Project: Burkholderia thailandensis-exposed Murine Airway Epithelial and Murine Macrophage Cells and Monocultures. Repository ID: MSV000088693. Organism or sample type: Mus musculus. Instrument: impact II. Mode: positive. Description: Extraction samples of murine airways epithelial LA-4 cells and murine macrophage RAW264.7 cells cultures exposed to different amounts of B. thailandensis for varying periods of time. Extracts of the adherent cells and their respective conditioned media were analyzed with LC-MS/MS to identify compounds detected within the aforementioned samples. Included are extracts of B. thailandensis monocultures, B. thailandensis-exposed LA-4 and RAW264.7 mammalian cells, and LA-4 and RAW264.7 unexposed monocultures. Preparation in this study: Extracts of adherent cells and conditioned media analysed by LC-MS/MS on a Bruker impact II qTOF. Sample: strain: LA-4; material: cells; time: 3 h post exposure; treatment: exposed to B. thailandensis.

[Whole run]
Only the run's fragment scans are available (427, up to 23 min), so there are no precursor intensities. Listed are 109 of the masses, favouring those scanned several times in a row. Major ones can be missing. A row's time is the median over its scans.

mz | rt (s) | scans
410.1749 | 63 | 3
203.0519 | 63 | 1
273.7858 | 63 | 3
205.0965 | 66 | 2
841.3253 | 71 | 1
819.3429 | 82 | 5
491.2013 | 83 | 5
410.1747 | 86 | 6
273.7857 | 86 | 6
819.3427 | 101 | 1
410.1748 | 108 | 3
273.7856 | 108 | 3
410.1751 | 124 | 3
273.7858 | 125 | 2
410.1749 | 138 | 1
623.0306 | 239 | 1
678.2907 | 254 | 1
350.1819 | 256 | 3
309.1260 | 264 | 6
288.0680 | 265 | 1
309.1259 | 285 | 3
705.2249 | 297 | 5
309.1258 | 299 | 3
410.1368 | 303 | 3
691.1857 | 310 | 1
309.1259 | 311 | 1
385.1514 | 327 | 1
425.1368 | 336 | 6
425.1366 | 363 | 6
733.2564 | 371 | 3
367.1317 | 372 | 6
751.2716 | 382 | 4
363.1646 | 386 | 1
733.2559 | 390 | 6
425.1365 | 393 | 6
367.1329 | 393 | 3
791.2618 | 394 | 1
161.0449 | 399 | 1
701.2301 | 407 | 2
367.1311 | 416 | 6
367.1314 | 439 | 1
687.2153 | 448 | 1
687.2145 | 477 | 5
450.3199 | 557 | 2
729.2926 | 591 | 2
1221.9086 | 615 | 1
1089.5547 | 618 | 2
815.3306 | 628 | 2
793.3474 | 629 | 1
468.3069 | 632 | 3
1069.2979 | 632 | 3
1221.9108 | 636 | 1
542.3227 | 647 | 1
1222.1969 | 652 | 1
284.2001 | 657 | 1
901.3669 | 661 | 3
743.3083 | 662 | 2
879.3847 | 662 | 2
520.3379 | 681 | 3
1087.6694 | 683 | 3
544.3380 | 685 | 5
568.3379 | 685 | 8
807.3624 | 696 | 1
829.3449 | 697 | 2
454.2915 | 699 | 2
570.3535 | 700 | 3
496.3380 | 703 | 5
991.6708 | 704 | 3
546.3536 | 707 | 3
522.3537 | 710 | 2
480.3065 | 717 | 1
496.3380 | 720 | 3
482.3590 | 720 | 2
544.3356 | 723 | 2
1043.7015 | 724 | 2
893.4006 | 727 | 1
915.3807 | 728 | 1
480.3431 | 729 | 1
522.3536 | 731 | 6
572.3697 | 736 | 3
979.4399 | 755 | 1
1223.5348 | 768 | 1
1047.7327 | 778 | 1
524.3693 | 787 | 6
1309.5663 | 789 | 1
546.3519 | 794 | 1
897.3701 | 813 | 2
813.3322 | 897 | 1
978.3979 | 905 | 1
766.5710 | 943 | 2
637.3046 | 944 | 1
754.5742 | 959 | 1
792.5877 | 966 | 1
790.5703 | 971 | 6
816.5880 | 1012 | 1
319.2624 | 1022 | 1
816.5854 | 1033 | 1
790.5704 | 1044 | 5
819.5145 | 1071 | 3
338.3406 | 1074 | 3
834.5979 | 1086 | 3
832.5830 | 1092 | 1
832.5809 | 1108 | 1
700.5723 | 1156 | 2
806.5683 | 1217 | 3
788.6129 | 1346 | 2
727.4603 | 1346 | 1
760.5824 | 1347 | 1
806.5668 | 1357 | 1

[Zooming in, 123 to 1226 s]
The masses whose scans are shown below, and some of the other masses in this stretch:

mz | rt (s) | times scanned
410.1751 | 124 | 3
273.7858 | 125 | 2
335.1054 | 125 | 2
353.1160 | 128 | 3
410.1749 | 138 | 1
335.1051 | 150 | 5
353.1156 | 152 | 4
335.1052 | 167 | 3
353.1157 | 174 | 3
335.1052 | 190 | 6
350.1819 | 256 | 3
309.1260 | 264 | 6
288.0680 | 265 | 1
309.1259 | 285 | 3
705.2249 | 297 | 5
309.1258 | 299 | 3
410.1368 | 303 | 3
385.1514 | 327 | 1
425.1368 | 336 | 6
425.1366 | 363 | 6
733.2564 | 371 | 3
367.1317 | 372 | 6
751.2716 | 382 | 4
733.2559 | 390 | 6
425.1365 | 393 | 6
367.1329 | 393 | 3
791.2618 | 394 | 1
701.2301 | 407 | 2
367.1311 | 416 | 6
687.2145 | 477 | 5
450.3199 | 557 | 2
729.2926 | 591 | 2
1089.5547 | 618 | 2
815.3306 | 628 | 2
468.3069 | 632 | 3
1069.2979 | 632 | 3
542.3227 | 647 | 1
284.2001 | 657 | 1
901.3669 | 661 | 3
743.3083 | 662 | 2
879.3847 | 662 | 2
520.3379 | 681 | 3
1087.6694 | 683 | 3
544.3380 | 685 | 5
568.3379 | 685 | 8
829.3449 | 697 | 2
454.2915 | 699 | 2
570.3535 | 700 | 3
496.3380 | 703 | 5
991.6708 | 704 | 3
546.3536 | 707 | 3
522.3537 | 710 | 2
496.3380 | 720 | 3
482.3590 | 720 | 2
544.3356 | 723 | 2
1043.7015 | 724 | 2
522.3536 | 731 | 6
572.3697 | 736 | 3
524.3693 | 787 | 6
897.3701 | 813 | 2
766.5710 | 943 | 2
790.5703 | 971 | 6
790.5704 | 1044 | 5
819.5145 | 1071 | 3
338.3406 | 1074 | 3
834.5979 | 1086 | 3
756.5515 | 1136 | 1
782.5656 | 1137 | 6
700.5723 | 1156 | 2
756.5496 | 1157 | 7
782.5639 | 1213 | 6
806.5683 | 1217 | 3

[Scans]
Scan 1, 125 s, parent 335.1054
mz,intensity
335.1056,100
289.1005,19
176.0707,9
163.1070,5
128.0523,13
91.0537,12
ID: The ion is C16H19N2O4S+.

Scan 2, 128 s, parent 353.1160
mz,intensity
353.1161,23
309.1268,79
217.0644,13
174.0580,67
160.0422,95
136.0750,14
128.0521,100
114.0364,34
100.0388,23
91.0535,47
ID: [M+H]+ of C16H20N2O5S, probably Benzylpenicilloic acid, CC1(C)SC(C(NC(=O)Cc2ccccc2)C(=O)O)NC1C(=O)O. Likely class: Carboxylic acids and derivatives.
Candidates for C16H20N2O5S [M+H]+, with the chance of each: Benzylpenicilloic acid, CC1(C)SC(C(NC(=O)Cc2ccccc2)C(=O)O)NC1C(=O)O: 70% | CC1(C)C(C(=O)O)N2C(=O)C(NC(=O)Cc3ccccc3)C2[SH]1O: 7% | not listed: 23%
Assigned peaks: 91.0535 C7H7+ benzyl/tropylium | 100.0388 C4H6NO2+ | 114.0364 C5H8NS+ | 128.0521 C6H10NS+ | 136.0750 C8H10NO+ | 160.0422 C6H10NO2S+ | 174.0580 C7H12NO2S+ | 353.1161 C16H21N2O5S+ (precursor)

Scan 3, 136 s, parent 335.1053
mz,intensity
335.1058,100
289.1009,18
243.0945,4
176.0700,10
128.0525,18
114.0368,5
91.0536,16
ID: Likely Penicillin G, CC1(C)SC2C(NC(=O)Cc3ccccc3)C(=O)N2C1C(=O)O or a close isomer (C16H18N2O4S, [M+H]+). Likely class: Peptidomimetics.
Assigned peaks: 91.0536 C7H7+ | 114.0368 C5H8NS+ | 128.0525 C6H10NS+ | 176.0700 C10H10NO2+ | 243.0945 C14H15N2S+ | 335.1058 C16H19N2O4S+ (precursor)

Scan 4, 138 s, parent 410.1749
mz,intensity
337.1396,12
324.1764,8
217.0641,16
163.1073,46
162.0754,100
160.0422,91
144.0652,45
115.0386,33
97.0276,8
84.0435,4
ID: Reads as magnesium adduct ion (MgC17H31O8Na+).

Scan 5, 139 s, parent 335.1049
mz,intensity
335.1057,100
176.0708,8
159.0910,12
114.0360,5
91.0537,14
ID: Tentatively Penicillin G, CC1(C)SC2C(NC(=O)Cc3ccccc3)C(=O)N2C1C(=O)O or a related isomer (C16H18N2O4S, [M+H]+).
Assigned peaks: 91.0537 C7H7+ | 114.0360 C5H8NS+ | 159.0910 C10H11N2+ | 335.1057 C16H19N2O4S+ (precursor)

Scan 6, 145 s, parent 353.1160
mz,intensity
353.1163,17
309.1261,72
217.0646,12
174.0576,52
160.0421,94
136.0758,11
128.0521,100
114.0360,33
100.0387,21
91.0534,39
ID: [M+H]+ of C16H20N2O5S; best candidate, uncertain: Benzylpenicilloic acid, CC1(C)SC(C(NC(=O)Cc2ccccc2)C(=O)O)NC1C(=O)O. Likely class: Carboxylic acids and derivatives.
Candidates for C16H20N2O5S [M+H]+, with the chance of each: Benzylpenicilloic acid, CC1(C)SC(C(NC(=O)Cc2ccccc2)C(=O)O)NC1C(=O)O: 70% | CC1(C)C(C(=O)O)N2C(=O)C(NC(=O)Cc3ccccc3)C2[SH]1O: 7% | not listed: 23%
Assigned peaks: 91.0534 C7H7+ | 100.0387 C4H6NO2+ | 114.0360 C5H8NS+ | 128.0521 C6H10NS+ | 136.0758 C8H10NO+ | 160.0421 C6H10NO2S+ | 174.0576 C7H12NO2S+ | 353.1163 C16H21N2O5S+ (precursor)

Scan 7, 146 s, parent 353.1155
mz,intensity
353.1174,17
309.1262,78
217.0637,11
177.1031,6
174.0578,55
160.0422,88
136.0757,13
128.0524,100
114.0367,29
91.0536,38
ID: [M+H]+ of C16H20N2O5S; best candidate, uncertain: Benzylpenicilloic acid, CC1(C)SC(C(NC(=O)Cc2ccccc2)C(=O)O)NC1C(=O)O. Likely class: Carboxylic acids and derivatives.
Candidates for C16H20N2O5S [M+H]+, with the chance of each: Benzylpenicilloic acid, CC1(C)SC(C(NC(=O)Cc2ccccc2)C(=O)O)NC1C(=O)O: 70% | CC1(C)C(C(=O)O)N2C(=O)C(NC(=O)Cc3ccccc3)C2[SH]1O: 7% | not listed: 23%
Assigned peaks: 91.0536 C7H7+ | 114.0367 C5H8NS+ | 128.0524 C6H10NS+ | 136.0757 C8H10NO+ | 160.0422 C6H10NO2S+ | 174.0578 C7H12NO2S+ | 217.0637 C8H13N2O3S+ | 353.1174 C16H21N2O5S+ (precursor)

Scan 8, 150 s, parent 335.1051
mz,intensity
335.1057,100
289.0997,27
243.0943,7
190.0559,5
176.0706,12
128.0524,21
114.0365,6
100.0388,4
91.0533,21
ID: Likely Penicillin G, CC1(C)SC2C(NC(=O)Cc3ccccc3)C(=O)N2C1C(=O)O or a close isomer (C16H18N2O4S, [M+H]+). Likely class: Peptidomimetics.
Assigned peaks: 91.0533 C7H7+ | 100.0388 C4H6NO2+ | 114.0365 C5H8NS+ | 128.0524 C6H10NS+ | 243.0943 C14H15N2S+ | 289.0997 C15H17N2O2S+ | 335.1057 C16H19N2O4S+ (precursor)

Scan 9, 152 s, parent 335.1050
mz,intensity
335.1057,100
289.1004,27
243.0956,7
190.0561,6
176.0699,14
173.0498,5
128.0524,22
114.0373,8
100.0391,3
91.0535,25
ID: The ion is C16H19N2O4S+. Likely class: Peptidomimetics.
Assigned peaks: 91.0535 C7H7+ | 100.0391 C4H6NO2+ | 114.0373 C5H8NS+ | 128.0524 C6H10NS+ | 176.0699 C10H10NO2+ | 335.1057 C16H19N2O4S+ (precursor)

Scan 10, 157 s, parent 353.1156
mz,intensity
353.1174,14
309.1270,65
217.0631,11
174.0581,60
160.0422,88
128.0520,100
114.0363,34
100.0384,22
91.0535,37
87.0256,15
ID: [M+H]+ of C16H20N2O5S, probably Benzylpenicilloic acid, CC1(C)SC(C(NC(=O)Cc2ccccc2)C(=O)O)NC1C(=O)O. Likely class: Carboxylic acids and derivatives.
Candidates for C16H20N2O5S [M+H]+, with the chance of each: Benzylpenicilloic acid, CC1(C)SC(C(NC(=O)Cc2ccccc2)C(=O)O)NC1C(=O)O: 70% | CC1(C)C(C(=O)O)N2C(=O)C(NC(=O)Cc3ccccc3)C2[SH]1O: 7% | not listed: 23%
Assigned peaks: 87.0256 C4H7S+ | 91.0535 C7H7+ benzyl/tropylium | 100.0384 C4H6NO2+ | 114.0363 C5H8NS+ | 128.0520 C6H10NS+ | 160.0422 C6H10NO2S+ | 174.0581 C7H12NO2S+ | 217.0631 C8H13N2O3S+ | 353.1174 C16H21N2O5S+ (precursor)

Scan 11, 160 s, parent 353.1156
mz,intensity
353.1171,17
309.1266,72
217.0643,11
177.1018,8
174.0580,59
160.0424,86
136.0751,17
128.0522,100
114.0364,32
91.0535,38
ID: [M+H]+ of C16H20N2O5S; best candidate, uncertain: Benzylpenicilloic acid, CC1(C)SC(C(NC(=O)Cc2ccccc2)C(=O)O)NC1C(=O)O. Likely class: Carboxylic acids and derivatives.
Candidates for C16H20N2O5S [M+H]+, with the chance of each: Benzylpenicilloic acid, CC1(C)SC(C(NC(=O)Cc2ccccc2)C(=O)O)NC1C(=O)O: 70% | CC1(C)C(C(=O)O)N2C(=O)C(NC(=O)Cc3ccccc3)C2[SH]1O: 7% | not listed: 23%
Assigned peaks: 91.0535 C7H7+ | 114.0364 C5H8NS+ | 128.0522 C6H10NS+ | 136.0751 C8H10NO+ | 160.0424 C6H10NO2S+ | 174.0580 C7H12NO2S+ | 177.1018 C10H13N2O+ | 353.1171 C16H21N2O5S+ (precursor)

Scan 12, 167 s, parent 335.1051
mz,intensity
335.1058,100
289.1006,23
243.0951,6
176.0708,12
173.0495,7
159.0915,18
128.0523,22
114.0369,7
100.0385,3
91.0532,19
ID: The ion is C16H19N2O4S+. Likely class: Peptidomimetics.
Assigned peaks: 91.0532 C7H7+ | 100.0385 C4H6NO2+ | 114.0369 C5H8NS+ | 128.0523 C6H10NS+ | 159.0915 C10H11N2+ | 335.1058 C16H19N2O4S+ (precursor)

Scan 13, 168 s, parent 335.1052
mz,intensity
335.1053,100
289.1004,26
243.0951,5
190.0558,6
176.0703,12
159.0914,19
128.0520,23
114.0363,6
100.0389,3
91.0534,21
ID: The ion is C16H19N2O4S+. Likely class: Peptidomimetics.
Assigned peaks: 91.0534 C7H7+ | 100.0389 C4H6NO2+ | 114.0363 C5H8NS+ | 128.0520 C6H10NS+ | 159.0914 C10H11N2+ | 176.0703 C10H10NO2+ | 335.1053 C16H19N2O4S+ (precursor)

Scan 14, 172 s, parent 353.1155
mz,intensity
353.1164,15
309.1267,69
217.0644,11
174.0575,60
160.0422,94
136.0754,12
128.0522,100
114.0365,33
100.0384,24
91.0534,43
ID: [M+H]+ of C16H20N2O5S, probably Benzylpenicilloic acid, CC1(C)SC(C(NC(=O)Cc2ccccc2)C(=O)O)NC1C(=O)O. Likely class: Carboxylic acids and derivatives.
Candidates for C16H20N2O5S [M+H]+, with the chance of each: Benzylpenicilloic acid, CC1(C)SC(C(NC(=O)Cc2ccccc2)C(=O)O)NC1C(=O)O: 70% | CC1(C)C(C(=O)O)N2C(=O)C(NC(=O)Cc3ccccc3)C2[SH]1O: 7% | not listed: 23%
Assigned peaks: 91.0534 C7H7+ benzyl/tropylium | 100.0384 C4H6NO2+ | 114.0365 C5H8NS+ | 128.0522 C6H10NS+ | 136.0754 C8H10NO+ | 160.0422 C6H10NO2S+ | 174.0575 C7H12NO2S+ | 353.1164 C16H21N2O5S+ (precursor)

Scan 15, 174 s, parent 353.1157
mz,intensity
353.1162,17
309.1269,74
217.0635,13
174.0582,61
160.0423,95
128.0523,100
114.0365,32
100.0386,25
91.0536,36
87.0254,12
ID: [M+H]+ of C16H20N2O5S, probably Benzylpenicilloic acid, CC1(C)SC(C(NC(=O)Cc2ccccc2)C(=O)O)NC1C(=O)O. Likely class: Carboxylic acids and derivatives.
Candidates for C16H20N2O5S [M+H]+, with the chance of each: Benzylpenicilloic acid, CC1(C)SC(C(NC(=O)Cc2ccccc2)C(=O)O)NC1C(=O)O: 70% | CC1(C)C(C(=O)O)N2C(=O)C(NC(=O)Cc3ccccc3)C2[SH]1O: 7% | not listed: 23%
Assigned peaks: 87.0254 C4H7S+ | 91.0536 C7H7+ benzyl/tropylium | 100.0386 C4H6NO2+ | 114.0365 C5H8NS+ | 128.0523 C6H10NS+ | 160.0423 C6H10NO2S+ | 174.0582 C7H12NO2S+ | 217.0635 C8H13N2O3S+ | 353.1162 C16H21N2O5S+ (precursor)

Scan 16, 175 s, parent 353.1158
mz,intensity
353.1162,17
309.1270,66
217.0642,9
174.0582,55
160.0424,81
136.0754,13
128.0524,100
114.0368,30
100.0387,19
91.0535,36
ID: [M+H]+ of C16H20N2O5S, probably Benzylpenicilloic acid, CC1(C)SC(C(NC(=O)Cc2ccccc2)C(=O)O)NC1C(=O)O. Likely class: Carboxylic acids and derivatives.
Candidates for C16H20N2O5S [M+H]+, with the chance of each: Benzylpenicilloic acid, CC1(C)SC(C(NC(=O)Cc2ccccc2)C(=O)O)NC1C(=O)O: 70% | CC1(C)C(C(=O)O)N2C(=O)C(NC(=O)Cc3ccccc3)C2[SH]1O: 7% | not listed: 23%
Assigned peaks: 91.0535 C7H7+ benzyl/tropylium | 100.0387 C4H6NO2+ | 114.0368 C5H8NS+ | 128.0524 C6H10NS+ | 136.0754 C8H10NO+ | 160.0424 C6H10NO2S+ | 174.0582 C7H12NO2S+ | 353.1162 C16H21N2O5S+ (precursor)

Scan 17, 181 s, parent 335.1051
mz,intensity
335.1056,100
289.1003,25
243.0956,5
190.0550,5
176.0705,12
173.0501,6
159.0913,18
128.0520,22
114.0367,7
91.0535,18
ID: The ion is C16H19N2O4S+. Likely class: Peptidomimetics.
Assigned peaks: 91.0535 C7H7+ | 114.0367 C5H8NS+ | 128.0520 C6H10NS+ | 159.0913 C10H11N2+ | 176.0705 C10H10NO2+ | 190.0550 C10H10N2S+• | 335.1056 C16H19N2O4S+ (precursor)

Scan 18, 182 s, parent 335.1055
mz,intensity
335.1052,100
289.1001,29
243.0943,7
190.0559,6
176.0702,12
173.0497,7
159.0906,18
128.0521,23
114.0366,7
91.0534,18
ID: The ion is C16H19N2O4S+. Likely class: Peptidomimetics.
Assigned peaks: 91.0534 C7H7+ | 114.0366 C5H8NS+ | 128.0521 C6H10NS+ | 159.0906 C10H11N2+ | 176.0702 C10H10NO2+ | 243.0943 C14H15N2S+ | 335.1052 C16H19N2O4S+ (precursor)

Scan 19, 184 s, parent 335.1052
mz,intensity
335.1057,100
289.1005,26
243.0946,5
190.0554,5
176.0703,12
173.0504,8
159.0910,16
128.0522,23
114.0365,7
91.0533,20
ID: The ion is C16H19N2O4S+. Likely class: Peptidomimetics.
Assigned peaks: 91.0533 C7H7+ | 114.0365 C5H8NS+ | 128.0522 C6H10NS+ | 159.0910 C10H11N2+ | 176.0703 C10H10NO2+ | 190.0554 C10H10N2S+• | 335.1057 C16H19N2O4S+ (precursor)

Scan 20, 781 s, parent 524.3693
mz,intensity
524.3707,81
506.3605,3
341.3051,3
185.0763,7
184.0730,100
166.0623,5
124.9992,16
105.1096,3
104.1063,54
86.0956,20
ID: lysophosphatidylcholine; LPC 18:0; C26H54NO7P; [M+H]+. Branching and the place of the chain on the backbone are not determined.
Assigned peaks: 86.0956 C5H12N+ | 104.1063 C5H14NO+ | 124.9992 C2H6O4P+ | 166.0623 C5H13NO3P+ | 524.3707 C26H55NO7P+ (precursor)

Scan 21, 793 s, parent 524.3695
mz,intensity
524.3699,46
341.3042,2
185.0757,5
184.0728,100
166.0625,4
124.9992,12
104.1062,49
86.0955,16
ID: Fragments are those of a lysophosphatidylcholine. Mass fits LPC 18:0, C26H54NO7P, as [M+H]+.
Assigned peaks: 86.0955 C5H12N+ | 104.1062 C5H14NO+ | 124.9992 C2H6O4P+ | 524.3699 C26H55NO7P+ (precursor)

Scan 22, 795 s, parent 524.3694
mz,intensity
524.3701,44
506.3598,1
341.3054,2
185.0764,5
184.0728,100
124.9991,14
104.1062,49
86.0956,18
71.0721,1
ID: Fragments are those of a lysophosphatidylcholine. Mass fits LPC 18:0, C26H54NO7P, as [M+H]+. The spectrum gives chain length, not branching or attachment site.
Assigned peaks: 86.0956 C5H12N+ | 104.1062 C5H14NO+ | 124.9991 C2H6O4P+ | 524.3701 C26H55NO7P+ (precursor)

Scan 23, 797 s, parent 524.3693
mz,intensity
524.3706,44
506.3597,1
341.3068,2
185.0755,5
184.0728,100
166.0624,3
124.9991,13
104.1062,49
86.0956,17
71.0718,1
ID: lysophosphatidylcholine; LPC 18:0; C26H54NO7P; [M+H]+.
Assigned peaks: 86.0956 C5H12N+ | 104.1062 C5H14NO+ | 124.9991 C2H6O4P+ | 524.3706 C26H55NO7P+ (precursor)

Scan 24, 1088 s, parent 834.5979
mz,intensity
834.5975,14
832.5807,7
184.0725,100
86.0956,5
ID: Ion C48H85NO8P+, likely [M+H]+ of C48H84NO8P; structure open. Likely class: Glycerophospholipids.
Assigned peaks: 86.0956 C5H12N+ | 834.5975 C48H85NO8P+ (precursor)

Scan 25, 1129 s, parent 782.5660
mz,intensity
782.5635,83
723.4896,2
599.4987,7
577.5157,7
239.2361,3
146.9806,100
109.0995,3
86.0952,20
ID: Lipid PC 34:1 (C42H82NO8P, [M+Na]+); chains and positions are not fixed.
Assigned peaks: 86.0952 C5H12N+ | 146.9806 C2H5NaO4P+ | 577.5157 C37H69O4+ | 782.5635 C42H82NNaO8P+ (precursor)

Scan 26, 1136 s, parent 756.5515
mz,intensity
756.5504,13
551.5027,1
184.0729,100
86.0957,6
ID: Ion C42H79NO8P+, likely [M+H]+ of C42H78NO8P; structure open. Likely class: Glycerophospholipids.
Assigned peaks: 86.0957 C5H12N+ | 756.5504 C42H79NO8P+ (precursor)

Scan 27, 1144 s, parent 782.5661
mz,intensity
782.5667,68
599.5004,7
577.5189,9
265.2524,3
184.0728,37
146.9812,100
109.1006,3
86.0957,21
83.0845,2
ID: Lipid PC 34:1 (C42H82NO8P, [M+Na]+); chains and positions are not fixed.
Assigned peaks: 86.0957 C5H12N+ | 146.9812 C2H5NaO4P+ | 599.5004 C39H67O4+ | 782.5667 C42H82NNaO8P+ (precursor)

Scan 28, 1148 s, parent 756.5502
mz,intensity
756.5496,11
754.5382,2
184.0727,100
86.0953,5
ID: Ion C42H79NO8P+, likely [M+H]+ of C42H78NO8P; structure open. Likely class: Glycerophospholipids.
Assigned peaks: 86.0953 C5H12N+ | 756.5496 C42H79NO8P+ (precursor)

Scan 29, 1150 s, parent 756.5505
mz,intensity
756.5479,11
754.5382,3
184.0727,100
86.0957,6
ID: Ion C42H79NO8P+, likely [M+H]+ of C42H78NO8P; structure open. Likely class: Glycerophospholipids.
Assigned peaks: 86.0957 C5H12N+ | 756.5479 C42H79NO8P+ (precursor)

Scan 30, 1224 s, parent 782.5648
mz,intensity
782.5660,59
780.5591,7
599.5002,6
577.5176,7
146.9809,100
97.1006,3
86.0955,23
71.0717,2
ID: Lipid PC 34:1 (C42H82NO8P, [M+Na]+); chains and positions are not fixed.
Assigned peaks: 86.0955 C5H12N+ | 146.9809 C2H5NaO4P+ | 599.5002 C39H67O4+

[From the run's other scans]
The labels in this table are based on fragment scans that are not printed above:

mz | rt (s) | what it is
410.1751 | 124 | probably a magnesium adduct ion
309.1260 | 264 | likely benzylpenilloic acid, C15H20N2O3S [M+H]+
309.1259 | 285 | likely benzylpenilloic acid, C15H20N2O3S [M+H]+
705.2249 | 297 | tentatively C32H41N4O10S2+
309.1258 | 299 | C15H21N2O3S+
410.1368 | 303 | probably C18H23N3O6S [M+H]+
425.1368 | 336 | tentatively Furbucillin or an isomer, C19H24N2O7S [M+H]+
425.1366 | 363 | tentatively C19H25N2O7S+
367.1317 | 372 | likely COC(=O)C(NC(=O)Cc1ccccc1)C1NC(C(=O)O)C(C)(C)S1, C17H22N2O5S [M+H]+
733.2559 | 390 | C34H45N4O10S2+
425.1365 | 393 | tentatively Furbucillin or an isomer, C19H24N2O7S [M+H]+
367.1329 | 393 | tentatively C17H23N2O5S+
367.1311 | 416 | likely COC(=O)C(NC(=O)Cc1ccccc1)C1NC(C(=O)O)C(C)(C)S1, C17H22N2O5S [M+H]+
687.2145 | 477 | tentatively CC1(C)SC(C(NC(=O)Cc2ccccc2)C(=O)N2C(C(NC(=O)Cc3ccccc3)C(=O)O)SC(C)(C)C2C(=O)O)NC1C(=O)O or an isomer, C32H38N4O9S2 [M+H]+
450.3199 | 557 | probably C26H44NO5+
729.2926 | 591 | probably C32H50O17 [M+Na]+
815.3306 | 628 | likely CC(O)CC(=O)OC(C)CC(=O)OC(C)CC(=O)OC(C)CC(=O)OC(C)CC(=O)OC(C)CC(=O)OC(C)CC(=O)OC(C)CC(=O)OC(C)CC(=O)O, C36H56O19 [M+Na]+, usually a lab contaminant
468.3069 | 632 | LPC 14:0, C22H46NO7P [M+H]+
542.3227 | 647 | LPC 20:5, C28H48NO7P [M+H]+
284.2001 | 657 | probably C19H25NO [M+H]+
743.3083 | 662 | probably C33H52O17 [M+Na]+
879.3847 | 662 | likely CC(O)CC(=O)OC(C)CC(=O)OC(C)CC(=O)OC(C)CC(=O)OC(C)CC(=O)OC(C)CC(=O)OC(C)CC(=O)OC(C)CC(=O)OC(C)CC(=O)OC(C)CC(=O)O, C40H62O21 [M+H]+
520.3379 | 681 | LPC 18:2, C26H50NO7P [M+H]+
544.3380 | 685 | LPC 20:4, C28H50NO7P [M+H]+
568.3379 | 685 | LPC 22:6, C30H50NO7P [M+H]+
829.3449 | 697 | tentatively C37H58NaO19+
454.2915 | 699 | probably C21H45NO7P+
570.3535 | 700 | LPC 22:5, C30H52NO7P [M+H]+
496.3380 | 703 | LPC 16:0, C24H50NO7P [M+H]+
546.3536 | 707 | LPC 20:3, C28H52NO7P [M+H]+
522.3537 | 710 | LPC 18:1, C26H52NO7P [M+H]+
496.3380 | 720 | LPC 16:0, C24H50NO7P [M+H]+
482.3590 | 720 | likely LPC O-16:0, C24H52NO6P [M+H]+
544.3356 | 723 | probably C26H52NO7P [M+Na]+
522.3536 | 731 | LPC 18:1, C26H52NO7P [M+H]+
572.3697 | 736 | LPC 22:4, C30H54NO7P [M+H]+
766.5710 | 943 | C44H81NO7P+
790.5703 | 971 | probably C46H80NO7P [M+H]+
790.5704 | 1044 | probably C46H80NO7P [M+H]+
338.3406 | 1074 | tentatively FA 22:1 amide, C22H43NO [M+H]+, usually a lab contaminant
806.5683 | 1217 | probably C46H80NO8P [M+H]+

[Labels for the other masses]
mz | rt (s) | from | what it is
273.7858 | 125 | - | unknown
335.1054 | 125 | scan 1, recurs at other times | probably C16H19N2O4S+ (perhaps background, or a peak's tail)
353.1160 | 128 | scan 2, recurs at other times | likely Benzylpenicilloic acid, C16H20N2O5S [M+H]+ (perhaps background, or a peak's tail)
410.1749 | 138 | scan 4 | probably a magnesium adduct ion
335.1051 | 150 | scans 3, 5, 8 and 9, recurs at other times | likely Penicillin G or an isomer, C16H18N2O4S [M+H]+ (perhaps background, or a peak's tail)
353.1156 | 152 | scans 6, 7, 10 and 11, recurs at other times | likely Benzylpenicilloic acid, C16H20N2O5S [M+H]+ (perhaps background, or a peak's tail)
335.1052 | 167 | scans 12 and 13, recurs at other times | C16H19N2O4S+ (perhaps background, or a peak's tail)
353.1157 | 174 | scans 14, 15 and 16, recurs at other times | likely Benzylpenicilloic acid, C16H20N2O5S [M+H]+ (perhaps background, or a peak's tail)
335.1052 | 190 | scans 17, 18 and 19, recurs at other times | C16H19N2O4S+ (perhaps background, or a peak's tail)
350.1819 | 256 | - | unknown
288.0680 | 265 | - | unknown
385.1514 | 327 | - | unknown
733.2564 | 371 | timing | probably [2M+H]+ of the molecule that gives 367.1317 (C17H22N2O5S)
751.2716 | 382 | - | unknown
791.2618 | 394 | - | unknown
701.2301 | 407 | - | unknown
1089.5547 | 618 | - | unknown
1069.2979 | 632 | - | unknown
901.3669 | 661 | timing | probably [M+Na]+ of the molecule that gives 879.3847 (C40H62O21)
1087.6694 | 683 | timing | probably [2M+H]+ of the molecule that gives 544.3380 (LPC 20:4)
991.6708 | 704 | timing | probably [2M+H]+ of the molecule that gives 496.3380 (LPC 16:0)
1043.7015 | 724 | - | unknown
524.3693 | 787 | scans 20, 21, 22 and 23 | LPC 18:0, C26H54NO7P [M+H]+
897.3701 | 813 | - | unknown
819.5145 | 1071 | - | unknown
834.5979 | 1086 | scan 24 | probably C48H84NO8P [M+H]+
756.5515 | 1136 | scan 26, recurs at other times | probably C42H78NO8P [M+H]+ (perhaps background, or a peak's tail)
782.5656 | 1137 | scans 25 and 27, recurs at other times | PC 34:1, C42H82NO8P [M+Na]+ (perhaps background, or a peak's tail)
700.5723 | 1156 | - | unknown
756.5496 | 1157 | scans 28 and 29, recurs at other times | probably C42H78NO8P [M+H]+ (perhaps background, or a peak's tail)
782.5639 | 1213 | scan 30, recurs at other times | PC 34:1, C42H82NO8P [M+Na]+ (perhaps background, or a peak's tail)

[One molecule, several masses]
- At 372 s, 2 masses probably come from one molecule, likely COC(=O)C(NC(=O)Cc1ccccc1)C1NC(C(=O)O)C(C)(C)S1 (C17H22N2O5S): 367.1317 [M+H]+ and 733.2564 [2M+H]+.
- At 662 s, 2 masses probably come from one molecule, likely CC(O)CC(=O)OC(C)CC(=O)OC(C)CC(=O)OC(C)CC(=O)OC(C)CC(=O)OC(C)CC(=O)OC(C)CC(=O)OC(C)CC(=O)OC(C)CC(=O)OC(C)CC(=O)O (C40H62O21): 879.3847 [M+H]+ and 901.3669 [M+Na]+.
- At 685 s, 2 masses probably come from one molecule, LPC 20:4 (C28H50NO7P): 544.3380 [M+H]+ and 1087.6694 [2M+H]+.
- At 703 s, 2 masses probably come from one molecule, LPC 16:0 (C24H50NO7P): 496.3380 [M+H]+ and 991.6708 [2M+H]+.